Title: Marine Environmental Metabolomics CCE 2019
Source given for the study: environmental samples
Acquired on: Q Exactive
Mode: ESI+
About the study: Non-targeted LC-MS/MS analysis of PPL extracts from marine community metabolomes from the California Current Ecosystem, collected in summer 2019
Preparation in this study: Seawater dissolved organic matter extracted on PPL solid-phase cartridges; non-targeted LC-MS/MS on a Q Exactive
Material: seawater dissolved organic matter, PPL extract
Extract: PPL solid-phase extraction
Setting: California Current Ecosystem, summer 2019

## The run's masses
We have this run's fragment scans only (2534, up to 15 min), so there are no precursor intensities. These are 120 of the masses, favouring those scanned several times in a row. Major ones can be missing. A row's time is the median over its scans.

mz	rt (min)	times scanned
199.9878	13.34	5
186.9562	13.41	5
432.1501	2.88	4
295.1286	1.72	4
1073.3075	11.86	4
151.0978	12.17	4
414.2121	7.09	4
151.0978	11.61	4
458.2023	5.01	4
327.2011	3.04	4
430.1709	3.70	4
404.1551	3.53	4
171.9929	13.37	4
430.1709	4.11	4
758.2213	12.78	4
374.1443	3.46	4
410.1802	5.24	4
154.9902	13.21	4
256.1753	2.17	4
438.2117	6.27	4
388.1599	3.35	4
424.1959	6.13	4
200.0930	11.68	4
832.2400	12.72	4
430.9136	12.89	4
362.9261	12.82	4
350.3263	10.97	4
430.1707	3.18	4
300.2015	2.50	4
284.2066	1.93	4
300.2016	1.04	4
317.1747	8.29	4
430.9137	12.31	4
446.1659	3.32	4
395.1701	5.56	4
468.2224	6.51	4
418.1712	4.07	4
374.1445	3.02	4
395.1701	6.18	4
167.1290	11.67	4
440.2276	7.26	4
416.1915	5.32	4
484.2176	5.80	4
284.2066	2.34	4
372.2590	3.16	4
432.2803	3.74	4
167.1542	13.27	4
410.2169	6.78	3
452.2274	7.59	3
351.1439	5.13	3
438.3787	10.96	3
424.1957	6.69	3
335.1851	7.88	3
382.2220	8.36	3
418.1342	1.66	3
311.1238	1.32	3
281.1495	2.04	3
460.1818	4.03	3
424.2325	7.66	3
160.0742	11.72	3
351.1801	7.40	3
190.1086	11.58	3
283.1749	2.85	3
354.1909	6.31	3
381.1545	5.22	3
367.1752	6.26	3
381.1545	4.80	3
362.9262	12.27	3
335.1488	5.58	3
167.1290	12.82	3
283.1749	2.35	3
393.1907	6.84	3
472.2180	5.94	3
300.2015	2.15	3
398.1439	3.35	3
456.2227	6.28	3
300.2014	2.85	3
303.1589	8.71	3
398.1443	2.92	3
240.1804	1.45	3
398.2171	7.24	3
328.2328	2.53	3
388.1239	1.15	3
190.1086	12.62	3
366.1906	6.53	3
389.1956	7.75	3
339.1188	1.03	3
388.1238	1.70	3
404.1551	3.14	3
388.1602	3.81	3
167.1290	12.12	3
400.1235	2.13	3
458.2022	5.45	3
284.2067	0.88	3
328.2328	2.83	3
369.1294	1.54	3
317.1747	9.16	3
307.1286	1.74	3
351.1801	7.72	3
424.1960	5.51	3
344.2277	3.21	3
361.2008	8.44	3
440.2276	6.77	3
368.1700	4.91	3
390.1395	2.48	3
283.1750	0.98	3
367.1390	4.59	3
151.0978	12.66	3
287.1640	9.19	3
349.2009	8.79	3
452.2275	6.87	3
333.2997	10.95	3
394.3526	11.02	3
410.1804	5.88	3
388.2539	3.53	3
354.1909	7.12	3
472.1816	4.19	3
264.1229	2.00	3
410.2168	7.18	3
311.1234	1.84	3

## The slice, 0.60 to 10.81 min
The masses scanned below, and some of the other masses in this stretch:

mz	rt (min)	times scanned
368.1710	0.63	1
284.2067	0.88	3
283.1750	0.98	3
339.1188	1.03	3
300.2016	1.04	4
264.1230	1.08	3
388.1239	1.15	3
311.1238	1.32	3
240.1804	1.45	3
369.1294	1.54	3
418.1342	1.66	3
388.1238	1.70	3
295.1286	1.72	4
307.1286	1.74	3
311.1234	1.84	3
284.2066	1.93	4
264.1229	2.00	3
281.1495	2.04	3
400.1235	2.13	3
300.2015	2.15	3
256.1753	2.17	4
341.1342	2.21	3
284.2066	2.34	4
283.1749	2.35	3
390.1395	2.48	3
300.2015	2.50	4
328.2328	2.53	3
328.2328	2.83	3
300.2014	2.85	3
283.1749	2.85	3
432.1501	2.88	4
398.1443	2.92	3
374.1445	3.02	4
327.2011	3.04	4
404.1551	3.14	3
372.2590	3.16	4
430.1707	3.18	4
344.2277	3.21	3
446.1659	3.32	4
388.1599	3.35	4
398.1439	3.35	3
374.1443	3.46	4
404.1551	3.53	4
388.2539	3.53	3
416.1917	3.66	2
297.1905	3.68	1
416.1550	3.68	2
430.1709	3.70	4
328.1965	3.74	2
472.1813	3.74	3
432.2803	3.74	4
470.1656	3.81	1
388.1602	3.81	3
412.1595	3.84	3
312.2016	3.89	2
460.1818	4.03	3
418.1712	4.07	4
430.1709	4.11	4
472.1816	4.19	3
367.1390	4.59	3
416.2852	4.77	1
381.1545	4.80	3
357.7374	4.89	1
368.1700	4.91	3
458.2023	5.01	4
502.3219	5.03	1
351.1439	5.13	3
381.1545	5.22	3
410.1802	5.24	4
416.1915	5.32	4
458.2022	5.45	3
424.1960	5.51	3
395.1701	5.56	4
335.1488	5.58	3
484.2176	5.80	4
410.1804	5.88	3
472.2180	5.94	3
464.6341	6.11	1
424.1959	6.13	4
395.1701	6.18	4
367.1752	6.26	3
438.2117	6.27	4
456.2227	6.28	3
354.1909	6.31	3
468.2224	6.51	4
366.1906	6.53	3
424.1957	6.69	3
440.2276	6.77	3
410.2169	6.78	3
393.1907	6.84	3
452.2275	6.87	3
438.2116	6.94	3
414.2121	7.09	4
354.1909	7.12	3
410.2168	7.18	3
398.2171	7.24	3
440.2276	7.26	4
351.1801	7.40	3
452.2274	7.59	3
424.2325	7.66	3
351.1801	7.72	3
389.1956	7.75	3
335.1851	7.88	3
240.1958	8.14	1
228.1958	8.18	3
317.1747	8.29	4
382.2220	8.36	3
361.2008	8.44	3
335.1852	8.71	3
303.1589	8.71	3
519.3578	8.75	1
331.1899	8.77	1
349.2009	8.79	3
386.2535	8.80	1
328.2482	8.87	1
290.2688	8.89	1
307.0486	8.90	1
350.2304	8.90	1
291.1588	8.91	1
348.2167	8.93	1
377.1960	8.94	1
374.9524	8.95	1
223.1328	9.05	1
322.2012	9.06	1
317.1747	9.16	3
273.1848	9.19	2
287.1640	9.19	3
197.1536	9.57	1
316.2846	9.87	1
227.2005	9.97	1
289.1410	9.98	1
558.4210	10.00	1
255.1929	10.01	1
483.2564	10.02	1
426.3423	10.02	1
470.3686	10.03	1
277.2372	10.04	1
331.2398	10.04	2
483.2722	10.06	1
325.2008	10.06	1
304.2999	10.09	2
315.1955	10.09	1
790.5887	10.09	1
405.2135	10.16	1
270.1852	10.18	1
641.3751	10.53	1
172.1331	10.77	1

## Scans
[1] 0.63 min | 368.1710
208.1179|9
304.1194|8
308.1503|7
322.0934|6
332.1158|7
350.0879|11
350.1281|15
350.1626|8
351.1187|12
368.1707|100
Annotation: Losses from the precursor: H2O to 350.1626, C2H4O2 to 308.1503. No confident formula. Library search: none.

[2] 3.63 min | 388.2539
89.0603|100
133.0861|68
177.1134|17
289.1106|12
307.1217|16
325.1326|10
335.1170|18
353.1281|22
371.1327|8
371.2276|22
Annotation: Tentatively Octaethylene glycol, OCCOCCOCCOCCOCCOCCOCCOCCO (C16H34O9, [M+NH4]+). Likely class: Organooxygen compounds.
Peak assignments:
  371.2276 C16H35O9+ (loss of NH3)
  177.1134 C8H17O4+
  133.0861 C6H13O3+
  89.0603 C4H9O2+
Candidates for C16H34O9 [M+NH4]+, with the chance of each:
  Octaethylene glycol, OCCOCCOCCOCCOCCOCCOCCOCCO, p=0.61
  not listed, p=0.39

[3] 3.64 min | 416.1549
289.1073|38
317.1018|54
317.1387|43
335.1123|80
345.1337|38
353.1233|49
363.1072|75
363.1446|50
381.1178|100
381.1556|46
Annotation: Likely formula C18H22O10 ([M+NH4]+, ion C18H26NO10+).

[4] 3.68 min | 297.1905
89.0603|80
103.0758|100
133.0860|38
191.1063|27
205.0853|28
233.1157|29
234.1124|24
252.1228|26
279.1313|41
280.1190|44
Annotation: Small ions: 133.0860 C6H13O3+, 103.0758 C5H11O2+, 89.0603 C4H9O2+. Often a marker: 133.0860 (polyethylene glycol unit), 89.0603 (polyethylene glycol unit); isomers are possible. No confident formula. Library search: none.

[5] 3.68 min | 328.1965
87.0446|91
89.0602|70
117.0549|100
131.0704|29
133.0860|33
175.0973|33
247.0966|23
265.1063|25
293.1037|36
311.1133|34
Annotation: Candidate ion formulas, none certain: C13H30NO8+, score 0.66. If right, neutral C13H26O8, [M+NH4]+. If C13H30NO8+: assigned ions: 175.0973 C8H15O4+, 133.0860 C6H13O3+, 131.0704 C6H11O3+, 117.0549 C5H9O3+, 89.0602 C4H9O2+, 87.0446 C4H7O2+. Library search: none.

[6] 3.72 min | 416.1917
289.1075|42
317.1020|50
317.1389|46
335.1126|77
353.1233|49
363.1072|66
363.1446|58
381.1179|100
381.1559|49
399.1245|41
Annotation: Likely formula C19H26O9 ([M+NH4]+, ion C19H30NO9+).
Peak assignments:
  381.1559 C19H25O8+ (loss of H2O + NH3)
  363.1446 C19H23O7+ (loss of 2 H2O + NH3)
  353.1233 C17H21O8+
  335.1126 C17H19O7+
  317.1389 C18H21O5+
  317.1020 C17H17O6+
  289.1075 C16H17O5+

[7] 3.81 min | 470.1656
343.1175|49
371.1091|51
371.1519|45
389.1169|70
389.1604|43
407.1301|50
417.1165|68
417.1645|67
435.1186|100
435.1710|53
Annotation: Ion formula probably C21H28NO11+.

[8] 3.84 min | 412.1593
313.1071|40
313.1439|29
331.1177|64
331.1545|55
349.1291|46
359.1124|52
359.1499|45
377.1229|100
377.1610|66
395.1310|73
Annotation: Likely formula C19H22O9 ([M+NH4]+, ion C19H26NO9+).
Peak assignments:
  359.1124 C19H19O7+ (loss of 2 H2O + NH3)
  349.1291 C18H21O7+ (loss of CH5NO2)
  331.1177 C18H19O6+
  313.1071 C18H17O5+

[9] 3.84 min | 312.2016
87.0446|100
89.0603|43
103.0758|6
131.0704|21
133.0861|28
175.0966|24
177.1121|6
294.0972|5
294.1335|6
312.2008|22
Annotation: Likely formula C13H26O7 ([M+NH4]+, ion C13H30NO7+).
Peak assignments:
  312.2008 precursor
  177.1121 C8H17O4+
  133.0861 C6H13O3+
  131.0704 C6H11O3+
  103.0758 C5H11O2+
  89.0603 C4H9O2+
  87.0446 C4H7O2+
Candidates for C13H26O7 [M+NH4]+, with the chance of each:
  COCCOCCOCCOCCOCCC(=O)OC, p=0.29
  OCCOCCOCCOCCOCCOCC1CO1, p=0.04
  COCCOCCOCCOCCOCCOCC=O, p=0.04
  not listed, p=0.63

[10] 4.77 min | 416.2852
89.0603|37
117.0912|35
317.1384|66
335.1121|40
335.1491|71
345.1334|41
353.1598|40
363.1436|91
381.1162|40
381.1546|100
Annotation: Ion formula C18H42NO9+; adduct and structure open. A better scan would help confirm this. Much of the strong signal is not assigned to this ion.

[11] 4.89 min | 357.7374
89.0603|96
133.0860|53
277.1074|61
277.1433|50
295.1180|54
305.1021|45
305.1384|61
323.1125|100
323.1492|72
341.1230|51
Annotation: Small ions: 133.0860 C6H13O3+, 89.0603 C4H9O2+. Often a marker: 133.0860 (polyethylene glycol unit), 89.0603 (polyethylene glycol unit); isomers are possible. No confident formula. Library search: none.

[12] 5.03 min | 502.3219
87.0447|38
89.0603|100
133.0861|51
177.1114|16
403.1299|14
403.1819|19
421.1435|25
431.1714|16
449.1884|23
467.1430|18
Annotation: Ion formula C22H48NO11+; adduct and structure open. A better scan would help confirm this.
Peak assignments:
  133.0861 C6H13O3+
  89.0603 C4H9O2+
  87.0447 C4H7O2+
Candidates, with the chance of each:
  NCCOCCOCCOCCOCCOCCOCCOCCOCCOCCOCCO as [M+H]+, p=0.13
  C=COCCOCCOCCOCCOCCOCCOCCOCCOCCOCCO as [M+NH4]+, p=0.12
  1,4,7,10,13,16,19,22,25,28,31-undecaoxacyclotritriacontane, C1COCCOCCOCCOCCOCCOCCOCCOCCOCCOCCO1 as [M+NH4]+, p=0.05
  CC(C)(C)OC(=O)COCCOCCOCCOCCOCCOCCOCCOCCO as [M+NH4]+, p=0.03
  not listed, p=0.67

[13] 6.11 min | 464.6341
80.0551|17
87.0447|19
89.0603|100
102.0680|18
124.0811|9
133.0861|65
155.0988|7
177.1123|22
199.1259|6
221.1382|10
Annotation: Small ions: 133.0861 C6H13O3+, 89.0603 C4H9O2+, 87.0447 C4H7O2+. Often a marker: 133.0861 (polyethylene glycol unit), 89.0603 (polyethylene glycol unit); isomers are possible. No confident formula. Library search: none.

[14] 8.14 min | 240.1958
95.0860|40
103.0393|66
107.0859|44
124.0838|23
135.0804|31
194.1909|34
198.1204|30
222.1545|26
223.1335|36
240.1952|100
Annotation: Ion formula probably C14H26NO2+.

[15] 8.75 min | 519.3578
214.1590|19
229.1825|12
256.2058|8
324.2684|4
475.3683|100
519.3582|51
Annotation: Likely formula C33H46N2O3 ([M+H]+, ion C33H47N2O3+).
Peak assignments:
  519.3582 precursor
  475.3683 C32H47N2O+ (loss of CO2)
  256.2058 C18H26N+
  229.1825 C16H23N+•
  214.1590 C15H20N+

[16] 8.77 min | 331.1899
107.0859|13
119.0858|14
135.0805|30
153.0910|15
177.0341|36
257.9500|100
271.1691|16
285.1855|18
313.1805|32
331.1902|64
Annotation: Ion formula C20H27O4+; adduct and structure open.
Peak assignments:
  331.1902 precursor
  313.1805 C20H25O3+ (loss of H2O)
  285.1855 C19H25O2+ (loss of CH2O2)
  271.1691 C18H23O2+ (loss of C2H4O2)
  153.0910 C9H13O2+
  135.0805 C9H11O+
  119.0858 C9H11+
  107.0859 C8H11+

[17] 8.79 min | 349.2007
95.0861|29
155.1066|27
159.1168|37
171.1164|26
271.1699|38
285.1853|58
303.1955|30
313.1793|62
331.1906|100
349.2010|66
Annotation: Likely formula C20H28O5 ([M+H]+, ion C20H29O5+).
Peak assignments:
  349.2010 precursor
  331.1906 C20H27O4+ (loss of H2O)
  303.1955 C19H27O3+ (loss of CH2O2)
  285.1853 C19H25O2+ (loss of CH2O2 + H2O)
  271.1699 C18H23O2+ (loss of C2H6O3)
  171.1164 C13H15+
  159.1168 C12H15+
  155.1066 C9H15O2+
  95.0861 C7H11+

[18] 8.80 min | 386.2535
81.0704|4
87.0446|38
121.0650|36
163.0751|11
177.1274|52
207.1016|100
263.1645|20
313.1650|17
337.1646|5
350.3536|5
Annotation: [M+NH4]+ of C20H32O6, probably Cc1cc(CCC(=O)OCCOCCOCCO)cc(C(C)(C)C)c1O. Likely class: Benzene and substituted derivatives.
Peak assignments:
  313.1650 C16H25O6+ (piece *c1cc(CCC(=O)OCCOCCOCCO)cc(C)c1O)
  207.1016 C12H15O3+
  177.1274 C12H17O+ (piece *Cc1cc(C)c(O)c(C(C)(C)C)c1)
  163.0751 C10H11O2+
  121.0650 C8H9O+
  87.0446 C4H7O2+
Candidates for C20H32O6 [M+NH4]+, with the chance of each:
  Cc1cc(CCC(=O)OCCOCCOCCO)cc(C(C)(C)C)c1O, p=0.78
  not listed, p=0.22

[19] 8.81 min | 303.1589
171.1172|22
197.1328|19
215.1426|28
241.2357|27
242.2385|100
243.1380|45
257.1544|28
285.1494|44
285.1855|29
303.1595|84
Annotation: Ion formula C18H23O4+; adduct and structure open.
Peak assignments:
  303.1595 precursor
  285.1494 C18H21O3+ (loss of H2O)
  257.1544 C17H21O2+ (loss of CH2O2)
  243.1380 C16H19O2+ (loss of C2H4O2)
  197.1328 C15H17+
  171.1172 C13H15+

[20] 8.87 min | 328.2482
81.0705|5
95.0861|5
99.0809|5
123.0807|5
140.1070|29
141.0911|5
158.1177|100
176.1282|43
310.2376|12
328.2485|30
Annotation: [M+H]+ of C18H33NO4; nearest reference CC(C)CC1NC(=O)CCCCCCCC(C)OC(=O)CC1O, or a close isomer.
Peak assignments:
  328.2485 precursor
  310.2376 C18H32NO3+ (loss of H2O)
  176.1282 C8H18NO3+
  158.1177 C8H16NO2+
  140.1070 C8H14NO+
  123.0807 C8H11O+

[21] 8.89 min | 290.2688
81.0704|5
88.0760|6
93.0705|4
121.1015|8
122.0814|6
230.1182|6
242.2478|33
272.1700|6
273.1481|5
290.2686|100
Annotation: Likely formula C16H35NO3 ([M+H]+, ion C16H36NO3+).
Peak assignments:
  290.2686 precursor
  242.2478 C15H32NO+ (loss of CH4O2)
  122.0814 C4H12NO3+
  121.1015 C9H13+
  93.0705 C7H9+
  88.0760 C4H10NO+
  81.0704 C6H9+

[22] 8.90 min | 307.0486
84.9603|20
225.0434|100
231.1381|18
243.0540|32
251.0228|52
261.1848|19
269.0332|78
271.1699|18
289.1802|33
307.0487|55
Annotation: No confident formula. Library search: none.

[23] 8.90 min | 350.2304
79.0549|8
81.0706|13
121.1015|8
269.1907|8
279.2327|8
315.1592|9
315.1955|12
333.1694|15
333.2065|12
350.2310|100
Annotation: Comes out with scan 20, and together they fit one molecule, C18H33NO4, as [M+H]+ there and [M+Na]+ here. That would make the ion C18H33NNaO4+.
Peak assignments:
  350.2310 precursor
  279.2327 C18H31O2+ (loss of H2NNaO2)
  121.1015 C9H13+
  81.0706 C6H9+
  79.0549 C6H7+

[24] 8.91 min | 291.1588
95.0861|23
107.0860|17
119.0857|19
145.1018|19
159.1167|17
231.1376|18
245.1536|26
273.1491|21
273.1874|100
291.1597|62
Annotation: Ion formula C17H23O4+; adduct and structure open.
Peak assignments:
  291.1597 precursor
  273.1491 C17H21O3+ (loss of H2O)
  245.1536 C16H21O2+ (loss of CH2O2)
  231.1376 C15H19O2+ (loss of C2H4O2)
  159.1167 C12H15+
  145.1018 C11H13+
  119.0857 C9H11+
  107.0860 C8H11+
  95.0861 C7H11+

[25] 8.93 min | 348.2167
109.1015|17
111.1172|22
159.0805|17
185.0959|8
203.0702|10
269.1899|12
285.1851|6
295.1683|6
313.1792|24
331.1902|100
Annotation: Likely formula C20H26O4 ([M+NH4]+, ion C20H30NO4+).

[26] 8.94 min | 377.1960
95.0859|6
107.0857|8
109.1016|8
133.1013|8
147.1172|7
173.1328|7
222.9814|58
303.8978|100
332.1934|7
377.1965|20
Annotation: Likely formula C21H28O6 ([M+H]+, ion C21H29O6+). Much of the strong signal is not assigned to this ion.

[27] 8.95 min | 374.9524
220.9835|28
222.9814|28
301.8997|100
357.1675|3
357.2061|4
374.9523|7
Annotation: Ion formula probably C13H15Br2N2O+. The selected precursor is its M+2 isotope peak.

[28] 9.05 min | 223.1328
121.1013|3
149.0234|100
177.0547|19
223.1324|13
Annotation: Likely formula C13H18O3 ([M+H]+, ion C13H19O3+). Much of the strong signal is not assigned to this ion.

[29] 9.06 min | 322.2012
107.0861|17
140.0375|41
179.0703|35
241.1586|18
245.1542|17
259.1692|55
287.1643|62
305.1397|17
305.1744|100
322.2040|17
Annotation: Ion formula probably C18H28NO4+.
Peak assignments:
  322.2040 precursor
  287.1643 C18H23O3+ (loss of H2O + NH3)
  259.1692 C17H23O2+ (loss of CH5NO2)
  245.1542 C16H21O2+ (loss of C2H7NO2)
  241.1586 C17H21O+
  179.0703 C10H11O3+
  107.0861 C8H11+
Candidates for C18H24O4 [M+NH4]+, with the chance of each:
  C=C1CCC(C2CC(=O)OC2=O)C(=O)CCC2C1CC2(C)C, p=0.11
  not listed, p=0.89

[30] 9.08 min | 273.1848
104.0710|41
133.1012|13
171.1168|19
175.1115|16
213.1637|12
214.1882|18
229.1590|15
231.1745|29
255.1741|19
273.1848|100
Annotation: Ion formula C18H25O2+; adduct and structure open.
Peak assignments:
  273.1848 precursor
  255.1741 C18H23O+ (loss of H2O)
  231.1745 C16H23O+ (loss of C2H2O)
  229.1590 C16H21O+ (loss of C2H4O)
  213.1637 C16H21+ (loss of C2H4O2)
  175.1115 C12H15O+ (loss of C6H10O)
  171.1168 C13H15+
  133.1012 C10H13+

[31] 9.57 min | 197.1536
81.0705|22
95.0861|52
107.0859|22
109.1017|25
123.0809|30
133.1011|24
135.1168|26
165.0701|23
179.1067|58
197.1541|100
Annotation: Ion formula C12H21O2+; adduct and structure open.
Peak assignments:
  197.1541 precursor
  135.1168 C10H15+ (loss of C2H6O2)
  133.1011 C10H13+
  123.0809 C8H11O+ (loss of C4H10O)
  109.1017 C8H13+ (loss of C4H8O2)
  107.0859 C8H11+ (loss of C4H10O2)
  95.0861 C7H11+
  81.0705 C6H9+

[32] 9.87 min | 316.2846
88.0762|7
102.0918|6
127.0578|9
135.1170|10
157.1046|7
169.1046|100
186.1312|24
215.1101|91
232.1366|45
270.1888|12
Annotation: Ion formula probably C18H38NO3+. Much of the strong signal is not assigned to this ion.

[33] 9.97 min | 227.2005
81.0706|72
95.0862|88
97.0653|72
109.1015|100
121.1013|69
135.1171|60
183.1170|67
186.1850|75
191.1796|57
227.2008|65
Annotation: Likely formula C14H26O2 ([M+H]+, ion C14H27O2+).
Peak assignments:
  227.2008 precursor
  191.1796 C14H23+ (loss of 2 H2O)
  121.1013 C9H13+
  109.1015 C8H13+
  97.0653 C6H9O+
  95.0862 C7H11+
  81.0706 C6H9+
Candidates for C14H26O2 [M+H]+, with the chance of each:
  14-hydroxytetradec-9-en-2-one, CC(=O)CCCCCCC=CCCCCO, p=0.12
  not listed, p=0.88

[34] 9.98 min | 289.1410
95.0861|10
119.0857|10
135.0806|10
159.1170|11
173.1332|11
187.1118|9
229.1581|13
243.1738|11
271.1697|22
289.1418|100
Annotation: Likely formula C15H22O4 ([M+Na]+, ion C15H22NaO4+).
Peak assignments:
  289.1418 precursor
  187.1118 C13H15O+
  173.1332 C13H17+
  159.1170 C12H15+
  135.0806 C9H11O+
  119.0857 C9H11+
  95.0861 C7H11+

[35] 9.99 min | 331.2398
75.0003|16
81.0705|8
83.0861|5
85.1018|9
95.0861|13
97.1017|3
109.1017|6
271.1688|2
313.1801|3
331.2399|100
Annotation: Small ions: 109.1017 C8H13+, 97.1017 C7H13+, 95.0861 C7H11+, 85.1018 C6H13+, 83.0861 C6H11+, 81.0705 C6H9+. No confident formula. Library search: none.

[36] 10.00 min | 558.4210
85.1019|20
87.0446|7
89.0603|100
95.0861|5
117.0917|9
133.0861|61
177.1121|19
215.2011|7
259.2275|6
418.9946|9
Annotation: Tentatively CCCCCCCCCOCCOCCOCCOCCOCCOCCOCCOCCOCCO (C27H56O10, [M+NH4]+). Likely class: Organooxygen compounds.
Peak assignments:
  259.2275 C15H31O3+
  215.2011 C13H27O2+
  177.1121 C8H17O4+
  133.0861 C6H13O3+
  117.0917 C6H13O2+
  95.0861 C7H11+
  89.0603 C4H9O2+
  87.0446 C4H7O2+
  85.1019 C6H13+
Candidates for C27H56O10 [M+NH4]+, with the chance of each:
  CCCCCCCCCOCCOCCOCCOCCOCCOCCOCCOCCOCCO, p=0.67
  not listed, p=0.33

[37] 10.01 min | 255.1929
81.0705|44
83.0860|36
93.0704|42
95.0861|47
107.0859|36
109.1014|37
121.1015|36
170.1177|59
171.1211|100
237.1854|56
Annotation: Ion formula probably C15H27O3+.
Peak assignments:
  237.1854 C15H25O2+ (loss of H2O)
  121.1015 C9H13+
  109.1014 C8H13+
  107.0859 C8H11+
  95.0861 C7H11+
  93.0704 C7H9+
  83.0860 C6H11+
  81.0705 C6H9+

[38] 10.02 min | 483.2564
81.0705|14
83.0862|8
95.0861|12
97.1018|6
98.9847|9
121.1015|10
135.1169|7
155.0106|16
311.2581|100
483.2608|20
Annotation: Ion formula probably C23H40NaO9+. A better scan would help confirm this.
Peak assignments:
  483.2608 precursor
  311.2581 C19H35O3+
  135.1169 C10H15+
  121.1015 C9H13+
  97.1018 C7H13+
  95.0861 C7H11+
  83.0862 C6H11+
  81.0705 C6H9+

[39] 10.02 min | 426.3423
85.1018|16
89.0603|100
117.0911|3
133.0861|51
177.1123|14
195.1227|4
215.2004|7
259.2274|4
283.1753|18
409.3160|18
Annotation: Tentatively CCCCCCCCCOCCOCCOCCOCCOCCOCCO (C21H44O7, [M+NH4]+). Likely class: Organooxygen compounds.
Peak assignments:
  409.3160 C21H45O7+ (loss of NH3)
  283.1753 C12H27O7+
  215.2004 C13H27O2+
  177.1123 C8H17O4+
  133.0861 C6H13O3+
  89.0603 C4H9O2+
  85.1018 C6H13+
Candidates for C21H44O7 [M+NH4]+, with the chance of each:
  CCCCCCCCCOCCOCCOCCOCCOCCOCCO, p=0.66
  not listed, p=0.34

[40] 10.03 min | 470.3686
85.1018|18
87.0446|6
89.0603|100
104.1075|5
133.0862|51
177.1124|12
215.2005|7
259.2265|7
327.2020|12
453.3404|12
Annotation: Tentatively CCCCCCCCCOCCOCCOCCOCCOCCOCCOCCO (C23H48O8, [M+NH4]+). Likely class: Organooxygen compounds.
Peak assignments:
  327.2020 C14H31O8+
  215.2005 C13H27O2+
  177.1124 C8H17O4+
  133.0862 C6H13O3+
  89.0603 C4H9O2+
  87.0446 C4H7O2+
  85.1018 C6H13+
Candidates for C23H48O8 [M+NH4]+, with the chance of each:
  CCCCCCCCCOCCOCCOCCOCCOCCOCCOCCO, p=0.59
  not listed, p=0.41

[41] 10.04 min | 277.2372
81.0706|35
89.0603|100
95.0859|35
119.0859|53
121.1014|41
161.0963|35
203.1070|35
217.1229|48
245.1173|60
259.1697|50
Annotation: Likely formula C15H32O4 ([M+H]+, ion C15H33O4+).

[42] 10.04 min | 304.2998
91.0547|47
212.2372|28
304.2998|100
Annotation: Benzododecinium, CCCCCCCCCCCC[N+](C)(C)Cc1ccccc1 or a close isomer (C21H38N, [M]+). Likely class: Benzene and substituted derivatives.
Peak assignments:
  304.2998 precursor
  212.2372 C14H30N+ (loss of C7H8)
  91.0547 C7H7+

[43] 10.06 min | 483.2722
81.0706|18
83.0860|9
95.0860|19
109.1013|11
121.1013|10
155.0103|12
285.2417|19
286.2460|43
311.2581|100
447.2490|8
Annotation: Likely formula C22H43O9P ([M+H]+, ion C22H44O9P+). Likely class: Glycerophospholipids.
Peak assignments:
  311.2581 C19H35O3+
  155.0103 C3H8O5P+
  121.1013 C9H13+
  109.1013 C8H13+
  95.0860 C7H11+
  83.0860 C6H11+
  81.0706 C6H9+

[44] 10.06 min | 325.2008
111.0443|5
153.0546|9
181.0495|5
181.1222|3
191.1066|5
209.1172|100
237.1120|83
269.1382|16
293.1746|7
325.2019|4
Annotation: Likely formula C18H28O5 ([M+H]+, ion C18H29O5+).
Peak assignments:
  325.2019 precursor
  293.1746 C17H25O4+ (loss of CH4O)
  269.1382 C14H21O5+ (loss of C4H8)
  237.1120 C13H17O4+ (loss of C5H12O)
  209.1172 C12H17O3+
  191.1066 C12H15O2+
  181.0495 C9H9O4+
  153.0546 C8H9O3+
  111.0443 C6H7O2+

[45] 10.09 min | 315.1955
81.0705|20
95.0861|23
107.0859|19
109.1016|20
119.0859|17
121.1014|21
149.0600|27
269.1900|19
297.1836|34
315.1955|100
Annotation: Ion formula C20H27O3+; adduct and structure open.
Peak assignments:
  315.1955 precursor
  269.1900 C19H25O+ (loss of CH2O2)
  149.0600 C9H9O2+
  121.1014 C9H13+
  119.0859 C9H11+
  109.1016 C8H13+
  107.0859 C8H11+
  95.0861 C7H11+
  81.0705 C6H9+

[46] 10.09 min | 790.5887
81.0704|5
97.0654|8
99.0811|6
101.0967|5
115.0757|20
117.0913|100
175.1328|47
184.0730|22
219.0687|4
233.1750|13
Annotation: [M+NH4]+ of C39H80O14, probably CC(O)COC(C)COC(C)COC(C)COC(C)COC(C)COC(C)COC(C)COC(C)COC(C)COC(C)COC(C)COC(C)CO. Likely class: Organooxygen compounds.
Peak assignments:
  233.1750 C12H25O4+
  175.1328 C9H19O3+
  117.0913 C6H13O2+
  115.0757 C6H11O2+
  101.0967 C6H13O+
  99.0811 C6H11O+
  97.0654 C6H9O+
  81.0704 C6H9+
Candidates for C39H80O14 [M+NH4]+, with the chance of each:
  CC(O)COC(C)COC(C)COC(C)COC(C)COC(C)COC(C)COC(C)COC(C)COC(C)COC(C)COC(C)COC(C)CO, p=0.74
  not listed, p=0.26

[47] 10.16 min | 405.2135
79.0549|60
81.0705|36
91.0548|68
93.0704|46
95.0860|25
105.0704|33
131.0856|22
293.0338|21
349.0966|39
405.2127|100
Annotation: Small ions: 131.0856 C10H11+, 105.0704 C8H9+, 95.0860 C7H11+, 93.0704 C7H9+, 91.0548 C7H7+, 81.0705 C6H9+, 79.0549 C6H7+. Often a marker: 91.0548 (benzyl or tropylium); isomers are possible. No confident formula. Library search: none.

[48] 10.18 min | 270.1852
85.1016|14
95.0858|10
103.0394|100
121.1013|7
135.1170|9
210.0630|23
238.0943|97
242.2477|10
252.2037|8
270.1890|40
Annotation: Ion formula C18H24NO+; adduct and structure open. A better scan would help confirm this.

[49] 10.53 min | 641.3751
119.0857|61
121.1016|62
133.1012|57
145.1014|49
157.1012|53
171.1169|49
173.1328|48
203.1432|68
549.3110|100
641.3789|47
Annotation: Small ions: 173.1328 C13H17+, 171.1169 C13H15+, 157.1012 C12H13+, 145.1014 C11H13+, 133.1012 C10H13+, 121.1016 C9H13+, 119.0857 C9H11+. No confident formula. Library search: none.

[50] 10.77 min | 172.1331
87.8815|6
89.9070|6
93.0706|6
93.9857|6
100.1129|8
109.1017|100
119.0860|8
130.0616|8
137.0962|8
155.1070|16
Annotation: Likely formula C9H14O2 ([M+NH4]+, ion C9H18NO2+).
Peak assignments:
  155.1070 C9H15O2+ (loss of NH3)
  137.0962 C9H13O+ (loss of H2O + NH3)
  119.0860 C9H11+ (loss of 2 H2O + NH3)
  109.1017 C8H13+ (loss of CH5NO2)
  93.0706 C7H9+

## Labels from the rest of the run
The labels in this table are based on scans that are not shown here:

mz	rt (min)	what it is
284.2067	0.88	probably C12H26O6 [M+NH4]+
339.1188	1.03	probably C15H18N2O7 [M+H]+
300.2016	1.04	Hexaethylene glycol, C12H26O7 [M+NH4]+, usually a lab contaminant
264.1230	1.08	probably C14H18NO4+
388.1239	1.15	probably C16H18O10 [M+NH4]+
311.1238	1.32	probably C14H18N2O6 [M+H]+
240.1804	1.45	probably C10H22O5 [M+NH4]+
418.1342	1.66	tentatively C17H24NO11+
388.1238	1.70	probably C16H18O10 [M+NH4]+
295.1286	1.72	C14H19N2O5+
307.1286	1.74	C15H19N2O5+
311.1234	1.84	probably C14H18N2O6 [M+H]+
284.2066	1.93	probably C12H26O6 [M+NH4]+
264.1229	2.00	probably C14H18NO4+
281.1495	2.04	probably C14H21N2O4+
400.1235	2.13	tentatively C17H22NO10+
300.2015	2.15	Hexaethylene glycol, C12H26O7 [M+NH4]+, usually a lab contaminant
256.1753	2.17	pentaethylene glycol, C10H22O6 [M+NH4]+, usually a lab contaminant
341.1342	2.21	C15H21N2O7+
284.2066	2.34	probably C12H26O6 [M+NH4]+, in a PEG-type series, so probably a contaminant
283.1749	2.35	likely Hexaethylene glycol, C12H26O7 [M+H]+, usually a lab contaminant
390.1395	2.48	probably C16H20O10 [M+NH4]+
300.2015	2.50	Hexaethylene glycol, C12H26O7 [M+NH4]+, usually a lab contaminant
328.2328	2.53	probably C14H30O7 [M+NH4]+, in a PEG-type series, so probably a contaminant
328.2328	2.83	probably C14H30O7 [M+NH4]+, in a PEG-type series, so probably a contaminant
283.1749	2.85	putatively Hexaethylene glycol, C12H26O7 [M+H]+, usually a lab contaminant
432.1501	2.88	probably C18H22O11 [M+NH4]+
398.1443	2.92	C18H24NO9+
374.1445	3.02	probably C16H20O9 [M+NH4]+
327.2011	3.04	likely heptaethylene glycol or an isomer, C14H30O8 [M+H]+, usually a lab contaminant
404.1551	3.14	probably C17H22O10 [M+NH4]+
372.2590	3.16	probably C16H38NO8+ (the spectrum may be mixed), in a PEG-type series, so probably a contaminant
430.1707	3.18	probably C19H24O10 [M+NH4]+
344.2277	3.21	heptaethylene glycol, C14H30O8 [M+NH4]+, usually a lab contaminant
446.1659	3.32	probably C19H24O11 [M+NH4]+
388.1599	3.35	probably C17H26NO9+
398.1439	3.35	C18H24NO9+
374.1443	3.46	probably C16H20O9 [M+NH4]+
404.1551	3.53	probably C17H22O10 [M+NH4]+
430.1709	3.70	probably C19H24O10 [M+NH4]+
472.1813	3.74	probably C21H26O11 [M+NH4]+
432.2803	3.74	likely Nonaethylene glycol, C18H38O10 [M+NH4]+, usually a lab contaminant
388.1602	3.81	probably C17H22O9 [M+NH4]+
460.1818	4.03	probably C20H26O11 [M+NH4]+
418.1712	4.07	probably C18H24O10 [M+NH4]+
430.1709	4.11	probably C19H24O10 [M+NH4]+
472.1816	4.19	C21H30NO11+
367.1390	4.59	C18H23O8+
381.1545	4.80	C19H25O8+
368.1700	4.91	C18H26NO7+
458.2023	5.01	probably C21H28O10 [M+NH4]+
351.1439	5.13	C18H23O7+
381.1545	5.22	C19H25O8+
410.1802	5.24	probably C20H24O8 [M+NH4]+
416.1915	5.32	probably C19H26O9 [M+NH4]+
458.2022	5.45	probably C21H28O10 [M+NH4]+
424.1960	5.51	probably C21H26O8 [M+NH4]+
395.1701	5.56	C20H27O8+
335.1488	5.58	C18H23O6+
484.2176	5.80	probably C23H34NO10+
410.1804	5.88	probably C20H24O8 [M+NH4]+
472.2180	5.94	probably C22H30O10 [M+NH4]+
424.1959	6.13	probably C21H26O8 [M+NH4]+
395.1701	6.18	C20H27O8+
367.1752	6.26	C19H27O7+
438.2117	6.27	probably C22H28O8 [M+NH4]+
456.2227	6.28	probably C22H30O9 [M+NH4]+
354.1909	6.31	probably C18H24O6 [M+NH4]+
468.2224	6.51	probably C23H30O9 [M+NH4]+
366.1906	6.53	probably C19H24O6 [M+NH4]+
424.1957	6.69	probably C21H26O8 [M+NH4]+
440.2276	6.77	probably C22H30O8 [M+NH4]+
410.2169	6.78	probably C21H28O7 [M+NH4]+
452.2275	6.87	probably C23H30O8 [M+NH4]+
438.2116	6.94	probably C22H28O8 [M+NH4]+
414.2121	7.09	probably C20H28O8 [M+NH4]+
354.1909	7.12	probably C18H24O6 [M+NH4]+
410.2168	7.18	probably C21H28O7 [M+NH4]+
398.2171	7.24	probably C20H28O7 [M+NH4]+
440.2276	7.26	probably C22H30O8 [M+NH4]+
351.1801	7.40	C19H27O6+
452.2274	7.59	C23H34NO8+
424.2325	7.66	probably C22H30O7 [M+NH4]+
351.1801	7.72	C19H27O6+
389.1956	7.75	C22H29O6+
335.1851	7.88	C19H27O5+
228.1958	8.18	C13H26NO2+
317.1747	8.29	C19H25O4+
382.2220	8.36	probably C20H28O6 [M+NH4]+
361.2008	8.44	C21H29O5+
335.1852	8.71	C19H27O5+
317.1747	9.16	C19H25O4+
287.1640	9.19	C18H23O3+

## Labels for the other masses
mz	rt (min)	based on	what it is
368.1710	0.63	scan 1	unassigned
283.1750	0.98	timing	probably [M+H]+ of the molecule that gives 300.2016 (Hexaethylene glycol), usually a lab contaminant
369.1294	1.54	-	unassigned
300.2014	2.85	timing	probably [M+NH4]+ of the molecule that gives 283.1749 (putatively Hexaethylene glycol), usually a lab contaminant
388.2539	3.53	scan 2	tentatively Octaethylene glycol, C16H34O9 [M+NH4]+, usually a lab contaminant
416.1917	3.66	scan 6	probably C19H26O9 [M+NH4]+
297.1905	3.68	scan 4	unassigned
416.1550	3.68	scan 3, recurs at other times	probably C18H22O10 [M+NH4]+ (perhaps background, or a peak's tail)
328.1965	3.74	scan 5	unassigned
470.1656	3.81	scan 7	tentatively C21H28NO11+
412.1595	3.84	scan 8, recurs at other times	probably C19H22O9 [M+NH4]+ (perhaps background, or a peak's tail)
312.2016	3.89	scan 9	probably C13H26O7 [M+NH4]+, in a PEG-type series, so probably a contaminant
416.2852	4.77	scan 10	probably C18H42NO9+ (the spectrum may be mixed)
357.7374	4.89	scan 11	unassigned
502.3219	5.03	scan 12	probably C22H48NO11+
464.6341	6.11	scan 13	unassigned
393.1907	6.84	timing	probably [M+H]+ of the molecule that gives 410.2169 (C21H28O7)
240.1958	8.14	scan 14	tentatively C14H26NO2+
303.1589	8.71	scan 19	C18H23O4+
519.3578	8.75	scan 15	probably C33H46N2O3 [M+H]+
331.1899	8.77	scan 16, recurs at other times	C20H27O4+ (perhaps background, or a peak's tail)
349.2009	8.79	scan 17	probably C20H28O5 [M+H]+
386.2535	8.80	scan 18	likely Cc1cc(CCC(=O)OCCOCCOCCO)cc(C(C)(C)C)c1O, C20H32O6 [M+NH4]+, usually a lab contaminant
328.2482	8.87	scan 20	tentatively CC(C)CC1NC(=O)CCCCCCCC(C)OC(=O)CC1O or an isomer, C18H33NO4 [M+H]+
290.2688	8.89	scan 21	probably C16H35NO3 [M+H]+
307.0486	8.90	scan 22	unassigned
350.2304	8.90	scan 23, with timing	probably [M+Na]+ of the molecule that gives 328.2482 (tentatively CC(C)CC1NC(=O)CCCCCCCC(C)OC(=O)CC1O or an isomer)
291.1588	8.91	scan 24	C17H23O4+
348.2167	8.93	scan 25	probably C20H26O4 [M+NH4]+
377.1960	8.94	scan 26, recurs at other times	probably C21H28O6 [M+H]+ (the spectrum may be mixed) (perhaps background, or a peak's tail)
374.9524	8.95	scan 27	perhaps an isotope peak of C13H15Br2N2O+
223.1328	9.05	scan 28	probably C13H18O3 [M+H]+ (the spectrum may be mixed)
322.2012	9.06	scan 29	tentatively C18H28NO4+
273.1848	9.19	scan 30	C18H25O2+
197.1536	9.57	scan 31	C12H21O2+
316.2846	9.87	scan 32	tentatively C18H38NO3+ (the spectrum may be mixed)
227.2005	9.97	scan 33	probably C14H26O2 [M+H]+
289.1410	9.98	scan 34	probably C15H22O4 [M+Na]+
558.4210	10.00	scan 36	tentatively CCCCCCCCCOCCOCCOCCOCCOCCOCCOCCOCCOCCO, C27H56O10 [M+NH4]+, usually a lab contaminant
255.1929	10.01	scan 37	tentatively C15H27O3+
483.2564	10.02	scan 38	tentatively C23H40NaO9+
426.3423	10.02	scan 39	tentatively CCCCCCCCCOCCOCCOCCOCCOCCOCCO, C21H44O7 [M+NH4]+, usually a lab contaminant
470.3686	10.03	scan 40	tentatively CCCCCCCCCOCCOCCOCCOCCOCCOCCOCCO, C23H48O8 [M+NH4]+, usually a lab contaminant
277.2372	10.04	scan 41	probably C15H32O4 [M+H]+
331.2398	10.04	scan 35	unassigned
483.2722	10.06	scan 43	probably C22H43O9P [M+H]+
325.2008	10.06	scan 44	probably C18H28O5 [M+H]+
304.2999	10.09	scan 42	Benzododecinium or an isomer, C21H38N [M]+, usually a lab contaminant
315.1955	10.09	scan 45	C20H27O3+
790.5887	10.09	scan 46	likely CC(O)COC(C)COC(C)COC(C)COC(C)COC(C)COC(C)COC(C)COC(C)COC(C)COC(C)COC(C)COC(C)CO, C39H80O14 [M+NH4]+, usually a lab contaminant
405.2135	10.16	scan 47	unassigned
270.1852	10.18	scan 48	probably C18H24NO+
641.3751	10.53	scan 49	unassigned
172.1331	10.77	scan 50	probably C9H14O2 [M+NH4]+

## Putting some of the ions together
- At 1.04 min, 2 masses probably come from one molecule, Hexaethylene glycol (C12H26O7), usually a lab contaminant: 300.2016 [M+NH4]+ and 283.1750 [M+H]+.
- At 2.85 min, 2 masses probably come from one molecule, putatively Hexaethylene glycol (C12H26O7), usually a lab contaminant: 283.1749 [M+H]+ and 300.2014 [M+NH4]+.
- At 6.78 min, 2 masses probably come from one molecule, C21H28O7: 410.2169 [M+NH4]+ and 393.1907 [M+H]+.
- At 8.87 min, 2 masses probably come from one molecule, tentatively CC(C)CC1NC(=O)CCCCCCCC(C)OC(=O)CC1O or an isomer (C18H33NO4): 328.2482 [M+H]+ and 350.2304 [M+Na]+.